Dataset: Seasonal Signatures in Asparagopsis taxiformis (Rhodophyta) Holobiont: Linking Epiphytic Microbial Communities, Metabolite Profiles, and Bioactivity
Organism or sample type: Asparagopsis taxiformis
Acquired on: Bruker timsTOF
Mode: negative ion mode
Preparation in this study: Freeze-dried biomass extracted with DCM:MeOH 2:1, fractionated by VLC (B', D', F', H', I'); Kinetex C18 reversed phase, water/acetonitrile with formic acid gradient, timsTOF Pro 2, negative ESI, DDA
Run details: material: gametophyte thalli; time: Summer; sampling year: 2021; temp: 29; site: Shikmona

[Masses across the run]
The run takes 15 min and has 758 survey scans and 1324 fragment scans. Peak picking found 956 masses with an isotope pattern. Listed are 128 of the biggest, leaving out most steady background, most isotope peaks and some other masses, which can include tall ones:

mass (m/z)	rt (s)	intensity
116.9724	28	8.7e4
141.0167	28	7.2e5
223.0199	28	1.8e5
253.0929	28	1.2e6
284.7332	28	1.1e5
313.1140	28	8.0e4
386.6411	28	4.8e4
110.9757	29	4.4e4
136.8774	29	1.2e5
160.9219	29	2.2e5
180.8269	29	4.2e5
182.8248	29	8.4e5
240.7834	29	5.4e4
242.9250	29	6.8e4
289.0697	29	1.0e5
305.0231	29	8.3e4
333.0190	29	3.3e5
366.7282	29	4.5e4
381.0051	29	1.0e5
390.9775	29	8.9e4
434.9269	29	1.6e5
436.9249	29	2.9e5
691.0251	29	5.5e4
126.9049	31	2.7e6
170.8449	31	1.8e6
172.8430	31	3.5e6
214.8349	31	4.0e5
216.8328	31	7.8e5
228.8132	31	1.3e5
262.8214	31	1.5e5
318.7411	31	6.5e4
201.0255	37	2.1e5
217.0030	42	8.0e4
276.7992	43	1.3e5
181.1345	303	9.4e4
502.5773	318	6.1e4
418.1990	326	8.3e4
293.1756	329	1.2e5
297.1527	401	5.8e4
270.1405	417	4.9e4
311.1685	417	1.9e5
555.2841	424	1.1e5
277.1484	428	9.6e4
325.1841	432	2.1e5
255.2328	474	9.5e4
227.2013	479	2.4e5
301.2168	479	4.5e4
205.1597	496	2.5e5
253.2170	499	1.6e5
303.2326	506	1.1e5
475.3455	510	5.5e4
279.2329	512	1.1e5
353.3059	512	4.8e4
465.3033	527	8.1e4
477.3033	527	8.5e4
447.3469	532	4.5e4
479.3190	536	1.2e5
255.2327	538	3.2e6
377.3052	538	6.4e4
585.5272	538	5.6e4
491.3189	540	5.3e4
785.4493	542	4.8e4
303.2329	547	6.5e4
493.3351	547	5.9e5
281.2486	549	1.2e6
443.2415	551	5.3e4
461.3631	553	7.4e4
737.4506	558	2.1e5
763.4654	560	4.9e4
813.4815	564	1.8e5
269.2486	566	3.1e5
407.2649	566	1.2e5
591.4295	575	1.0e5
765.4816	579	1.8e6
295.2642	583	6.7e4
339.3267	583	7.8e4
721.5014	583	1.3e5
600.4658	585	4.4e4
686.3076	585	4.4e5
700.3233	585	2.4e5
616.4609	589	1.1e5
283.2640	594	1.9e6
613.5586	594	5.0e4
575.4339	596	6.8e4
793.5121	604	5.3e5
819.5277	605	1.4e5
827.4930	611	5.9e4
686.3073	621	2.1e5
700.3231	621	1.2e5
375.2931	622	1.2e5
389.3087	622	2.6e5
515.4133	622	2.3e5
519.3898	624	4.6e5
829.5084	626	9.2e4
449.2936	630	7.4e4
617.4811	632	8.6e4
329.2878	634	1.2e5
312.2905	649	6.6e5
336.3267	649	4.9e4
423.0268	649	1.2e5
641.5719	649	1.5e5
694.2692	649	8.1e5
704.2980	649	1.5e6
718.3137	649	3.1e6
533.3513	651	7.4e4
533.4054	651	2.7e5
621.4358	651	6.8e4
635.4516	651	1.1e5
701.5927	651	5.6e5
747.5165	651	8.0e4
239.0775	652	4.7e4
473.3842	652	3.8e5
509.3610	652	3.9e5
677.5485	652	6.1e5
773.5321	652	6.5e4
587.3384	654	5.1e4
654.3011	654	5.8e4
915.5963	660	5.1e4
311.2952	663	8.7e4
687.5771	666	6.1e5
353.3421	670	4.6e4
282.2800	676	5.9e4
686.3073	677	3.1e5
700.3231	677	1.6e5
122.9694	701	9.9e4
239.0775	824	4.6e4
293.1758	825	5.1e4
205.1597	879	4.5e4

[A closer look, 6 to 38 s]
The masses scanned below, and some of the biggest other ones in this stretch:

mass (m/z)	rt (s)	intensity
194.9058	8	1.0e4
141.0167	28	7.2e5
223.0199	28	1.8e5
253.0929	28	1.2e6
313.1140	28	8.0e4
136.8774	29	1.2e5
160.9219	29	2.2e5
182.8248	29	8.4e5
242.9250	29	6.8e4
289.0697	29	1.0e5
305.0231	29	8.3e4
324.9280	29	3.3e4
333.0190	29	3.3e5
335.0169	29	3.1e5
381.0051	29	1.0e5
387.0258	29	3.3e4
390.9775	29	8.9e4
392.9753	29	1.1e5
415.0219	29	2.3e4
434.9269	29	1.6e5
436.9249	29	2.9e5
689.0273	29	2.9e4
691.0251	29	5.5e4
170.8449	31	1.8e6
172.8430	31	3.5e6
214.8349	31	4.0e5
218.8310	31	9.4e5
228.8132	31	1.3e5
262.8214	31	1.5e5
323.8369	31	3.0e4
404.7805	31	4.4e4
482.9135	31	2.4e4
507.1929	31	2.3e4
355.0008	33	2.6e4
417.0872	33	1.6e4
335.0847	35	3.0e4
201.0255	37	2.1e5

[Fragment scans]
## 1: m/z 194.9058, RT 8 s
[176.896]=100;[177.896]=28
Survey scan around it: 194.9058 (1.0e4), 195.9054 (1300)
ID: Reads as inorganic or metal-containing ion. (p = 0.80)

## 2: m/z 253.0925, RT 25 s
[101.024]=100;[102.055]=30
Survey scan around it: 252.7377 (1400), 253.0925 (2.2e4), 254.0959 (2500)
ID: Likely formula C9H18O8 ([M-H]-, ion C9H17O8-). A better scan would help confirm this. (p = 0.89).
Peaks:
- 101.024: C4H5O3-
Chance of each structure for C9H18O8 [M-H]-:
- OCC(O)COC1OC(CO)C(O)C(O)C1O: 39%
- 2-(alpha-galactosyl)glycerol, OCC(CO)OC1OC(CO)C(O)C(O)C1O: 13%
- Calditol, OCC(O)COC1C(O)C(O)C(O)C1(O)CO: 5%
- 3-(2,3-dihydroxypropoxy)-6-(hydroxymethyl)oxane-2,4,5-triol, OCC(O)COC1C(O)OC(CO)C(O)C1O: 3%
- not listed: 40%

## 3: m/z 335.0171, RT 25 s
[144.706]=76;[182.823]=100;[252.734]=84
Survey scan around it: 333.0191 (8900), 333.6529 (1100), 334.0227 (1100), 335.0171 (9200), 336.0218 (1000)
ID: Reads as inorganic or metal-containing ion. A better scan would help confirm this. (p = 0.78)

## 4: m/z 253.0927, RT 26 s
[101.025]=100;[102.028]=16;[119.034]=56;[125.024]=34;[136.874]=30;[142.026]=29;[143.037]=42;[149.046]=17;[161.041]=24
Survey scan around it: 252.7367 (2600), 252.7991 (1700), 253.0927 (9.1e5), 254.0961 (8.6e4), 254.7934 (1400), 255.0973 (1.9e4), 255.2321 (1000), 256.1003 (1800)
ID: Best ion formula, uncertain: C9H17O8-. A better scan would help confirm this. (p = 0.87).
Peaks:
- 149.046: C5H9O5-
- 142.026: C6H6O4-•
- 125.024: C6H5O3-
- 101.025: C4H5O3-
Chance of each structure:
- 6-(2,3-dihydroxypropoxymethyl)oxane-2,3,4,5-tetrol, OCC(O)COCC1OC(O)C(O)C(O)C1O as [M-H]-: 12%
- Quebrachitol, COC1C(O)C(O)C(O)C(O)C1O as [M+CH3COO]-: 10%
- Methyl beta-galactoside, COC1OC(CO)C(O)C(O)C1O as [M+CH3COO]-: 4%
- 3-(2,3-dihydroxypropoxy)-6-(hydroxymethyl)oxane-2,4,5-triol, OCC(O)COC1C(O)OC(CO)C(O)C1O as [M-H]-: 3%
- not listed: 71%

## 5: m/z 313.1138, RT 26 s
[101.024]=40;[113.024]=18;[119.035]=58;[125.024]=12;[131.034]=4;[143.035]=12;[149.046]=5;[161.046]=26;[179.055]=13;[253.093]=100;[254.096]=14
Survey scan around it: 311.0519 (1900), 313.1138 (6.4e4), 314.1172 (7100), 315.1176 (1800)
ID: Likely formula C9H18O8 ([M+CH3COO]-, ion C11H21O10-). (p = 0.97).
Peaks:
- 253.093: C9H17O8- loss of C2H4O2
- 179.055: C6H11O6-
- 161.046: C6H9O5-
- 149.046: C5H9O5-
- 143.035: C6H7O4-
- 125.024: C6H5O3-
- 119.035: C4H7O4-
- 113.024: C5H5O3-
- 101.024: C4H5O3-
Chance of each structure for C9H18O8 [M+CH3COO]-:
- 3-(2,3-dihydroxypropoxy)-6-(hydroxymethyl)oxane-2,4,5-triol, OCC(O)COC1C(O)OC(CO)C(O)C1O: 19%
- OCC(O)COC1OC(CO)C(O)C(O)C1O: 12%
- 2-(alpha-galactosyl)glycerol, OCC(CO)OC1OC(CO)C(O)C(O)C1O: 9%
- 6-(2,3-dihydroxypropoxymethyl)oxane-2,3,4,5-tetrol, OCC(O)COCC1OC(O)C(O)C(O)C1O: 3%
- not listed: 57%

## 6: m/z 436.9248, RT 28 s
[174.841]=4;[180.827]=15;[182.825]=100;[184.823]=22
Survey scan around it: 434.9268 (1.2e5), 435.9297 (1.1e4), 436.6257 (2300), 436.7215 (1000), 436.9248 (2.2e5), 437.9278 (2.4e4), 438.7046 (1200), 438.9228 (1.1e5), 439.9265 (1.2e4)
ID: Reads as inorganic or metal-containing ion. (p = 0.80)

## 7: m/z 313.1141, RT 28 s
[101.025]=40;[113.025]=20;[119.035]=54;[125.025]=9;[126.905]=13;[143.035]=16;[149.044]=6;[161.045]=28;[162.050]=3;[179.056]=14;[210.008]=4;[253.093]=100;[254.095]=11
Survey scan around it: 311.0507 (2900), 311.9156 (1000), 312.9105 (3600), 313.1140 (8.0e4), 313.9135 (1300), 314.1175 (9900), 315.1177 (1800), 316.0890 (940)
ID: Likely formula C9H18O8 ([M+CH3COO]-, ion C11H21O10-). (p = 0.97).
Peaks:
- 253.093: C9H17O8- loss of C2H4O2
- 179.056: C6H11O6-
- 161.045: C6H9O5-
- 143.035: C6H7O4-
- 125.025: C6H5O3-
- 119.035: C4H7O4-
- 113.025: C5H5O3-
- 101.025: C4H5O3-
Chance of each structure for C9H18O8 [M+CH3COO]-:
- 3-(2,3-dihydroxypropoxy)-6-(hydroxymethyl)oxane-2,4,5-triol, OCC(O)COC1C(O)OC(CO)C(O)C1O: 19%
- OCC(O)COC1OC(CO)C(O)C(O)C1O: 12%
- 2-(alpha-galactosyl)glycerol, OCC(CO)OC1OC(CO)C(O)C(O)C1O: 9%
- 6-(2,3-dihydroxypropoxymethyl)oxane-2,3,4,5-tetrol, OCC(O)COCC1OC(O)C(O)C(O)C1O: 3%
- not listed: 57%

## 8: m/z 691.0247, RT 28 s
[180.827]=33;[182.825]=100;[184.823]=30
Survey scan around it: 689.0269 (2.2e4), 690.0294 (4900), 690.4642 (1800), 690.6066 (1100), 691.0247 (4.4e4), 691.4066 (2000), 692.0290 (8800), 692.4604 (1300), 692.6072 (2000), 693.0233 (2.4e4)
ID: Reads as inorganic or metal-containing ion. (p = 0.80)

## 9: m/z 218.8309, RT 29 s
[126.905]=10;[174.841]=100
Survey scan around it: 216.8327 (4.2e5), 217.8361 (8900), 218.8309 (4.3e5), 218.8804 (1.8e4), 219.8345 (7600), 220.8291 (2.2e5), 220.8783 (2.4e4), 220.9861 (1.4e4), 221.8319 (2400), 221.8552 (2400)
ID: Reads as inorganic or metal-containing ion. (p = 0.80)

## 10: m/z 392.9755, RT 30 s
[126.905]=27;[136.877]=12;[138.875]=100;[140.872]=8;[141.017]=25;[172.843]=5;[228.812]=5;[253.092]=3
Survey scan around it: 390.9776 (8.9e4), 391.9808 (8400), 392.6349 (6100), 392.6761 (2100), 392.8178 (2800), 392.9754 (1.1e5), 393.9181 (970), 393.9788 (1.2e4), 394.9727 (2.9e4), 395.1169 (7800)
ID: Reads as inorganic or metal-containing ion. (p = 0.80)

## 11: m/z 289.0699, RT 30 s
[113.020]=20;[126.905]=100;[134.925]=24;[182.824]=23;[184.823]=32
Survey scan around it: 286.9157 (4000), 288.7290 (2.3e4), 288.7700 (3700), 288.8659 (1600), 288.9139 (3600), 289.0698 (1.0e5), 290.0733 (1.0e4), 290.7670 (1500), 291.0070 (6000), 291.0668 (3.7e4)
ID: Appears at about the same time as scan 2, and the two masses fit one molecule, C9H18O8, as [M-H]- there and [M+Cl]- here. So this ion is probably C9H18ClO8-.

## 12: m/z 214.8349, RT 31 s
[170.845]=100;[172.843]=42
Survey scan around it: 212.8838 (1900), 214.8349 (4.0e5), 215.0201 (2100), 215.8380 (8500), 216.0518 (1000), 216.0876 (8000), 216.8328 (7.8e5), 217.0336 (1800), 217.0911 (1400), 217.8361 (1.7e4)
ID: [M-H]- of C2H2Br2O2, probably Dibromoacetic acid, O=C(O)C(Br)Br. (p = 0.81). Likely class: Carboxylic acids and derivatives.
Peaks:
- 170.845: CHBr2- loss of CO2
Chance of each structure for C2H2Br2O2 [M-H]-:
- Dibromoacetic acid, O=C(O)C(Br)Br: 81%
- not listed: 19%

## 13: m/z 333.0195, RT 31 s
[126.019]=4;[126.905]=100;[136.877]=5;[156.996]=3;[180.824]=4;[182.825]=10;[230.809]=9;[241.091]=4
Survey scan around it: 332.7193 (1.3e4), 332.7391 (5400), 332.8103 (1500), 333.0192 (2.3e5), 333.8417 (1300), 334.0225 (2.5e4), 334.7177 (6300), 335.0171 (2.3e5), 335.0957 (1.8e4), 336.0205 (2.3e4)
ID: Best ion formula, uncertain: C9H18BrO8-. A better scan would help confirm this. Much of the strong signal is not assigned to this ion.

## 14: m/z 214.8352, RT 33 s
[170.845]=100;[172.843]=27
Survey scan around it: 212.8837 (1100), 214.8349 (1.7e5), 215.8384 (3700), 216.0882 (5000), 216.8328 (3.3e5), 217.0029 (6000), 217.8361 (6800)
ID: [M-H]- of C2H2Br2O2, probably Dibromoacetic acid, O=C(O)C(Br)Br. (p = 0.81). Likely class: Carboxylic acids and derivatives.
Peaks:
- 170.845: CHBr2- loss of CO2
Chance of each structure for C2H2Br2O2 [M-H]-:
- Dibromoacetic acid, O=C(O)C(Br)Br: 81%
- not listed: 19%

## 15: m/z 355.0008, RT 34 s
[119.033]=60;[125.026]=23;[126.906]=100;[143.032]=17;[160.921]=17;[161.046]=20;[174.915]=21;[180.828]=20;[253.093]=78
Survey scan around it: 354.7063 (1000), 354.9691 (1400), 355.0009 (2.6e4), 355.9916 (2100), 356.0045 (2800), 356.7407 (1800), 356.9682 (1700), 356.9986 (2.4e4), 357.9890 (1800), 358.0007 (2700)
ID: Best ion formula, uncertain: C9H17BrNaO8-. Another ion of the same compound would help confirm this.

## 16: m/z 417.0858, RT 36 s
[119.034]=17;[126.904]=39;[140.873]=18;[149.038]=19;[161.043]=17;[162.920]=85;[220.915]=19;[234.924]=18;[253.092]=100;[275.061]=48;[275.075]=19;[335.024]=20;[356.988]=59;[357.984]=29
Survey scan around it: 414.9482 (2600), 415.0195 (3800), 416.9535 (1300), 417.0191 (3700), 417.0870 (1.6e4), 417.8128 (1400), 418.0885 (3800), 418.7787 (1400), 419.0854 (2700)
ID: Reads as inorganic or metal-containing ion. A better scan would help confirm this. (p = 0.78)

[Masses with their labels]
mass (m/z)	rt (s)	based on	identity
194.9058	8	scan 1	probably an inorganic or metal-containing ion
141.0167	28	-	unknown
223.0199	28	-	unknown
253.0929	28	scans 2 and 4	probably C9H18O8 [M-H]-
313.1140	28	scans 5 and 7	probably C9H18O8 [M+CH3COO]-
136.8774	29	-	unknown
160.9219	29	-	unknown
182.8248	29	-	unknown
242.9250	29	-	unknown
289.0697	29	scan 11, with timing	probably [M+Cl]- of the molecule that gives 253.0929 (C9H18O8)
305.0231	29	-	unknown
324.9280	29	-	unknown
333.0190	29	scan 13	tentatively C9H18BrO8- (the spectrum may be mixed), which with 415.0219 and 689.0273 fits [M-H]- of C9H19BrO8
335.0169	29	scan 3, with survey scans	probably an isotope peak of 333.0190
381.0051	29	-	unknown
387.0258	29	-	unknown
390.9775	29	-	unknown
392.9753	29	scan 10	probably an inorganic or metal-containing ion
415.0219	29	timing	probably [M-H+CH3COONa]- of the molecule that gives 333.0190 (tentatively C9H19BrO8)
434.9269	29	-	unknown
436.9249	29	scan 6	probably an inorganic or metal-containing ion
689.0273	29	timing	probably [2M+Na-2H]- of the molecule that gives 333.0190 (tentatively C9H19BrO8)
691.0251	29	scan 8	probably an inorganic or metal-containing ion
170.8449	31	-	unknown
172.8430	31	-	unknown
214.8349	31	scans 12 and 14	likely Dibromoacetic acid, C2H2Br2O2 [M-H]-
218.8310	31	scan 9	probably an inorganic or metal-containing ion
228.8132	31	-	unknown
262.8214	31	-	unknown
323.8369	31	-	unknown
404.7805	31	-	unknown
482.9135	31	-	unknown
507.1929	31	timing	probably [2M-H]- of the molecule that gives 253.0929 (C9H18O8)
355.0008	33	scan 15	tentatively C9H17BrNaO8-
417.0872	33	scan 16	probably an inorganic or metal-containing ion
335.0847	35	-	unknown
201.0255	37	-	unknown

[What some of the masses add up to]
- At 28 s, 3 masses probably come from one molecule, C9H18O8: 253.0929 [M-H]-, 289.0697 [M+Cl]- and 507.1929 [2M-H]-.
- At 29 s, 3 masses probably come from one molecule, C9H19BrO8: 333.0190 [M-H]-, 415.0219 [M-H+CH3COONa]- and 689.0273 [2M+Na-2H]-.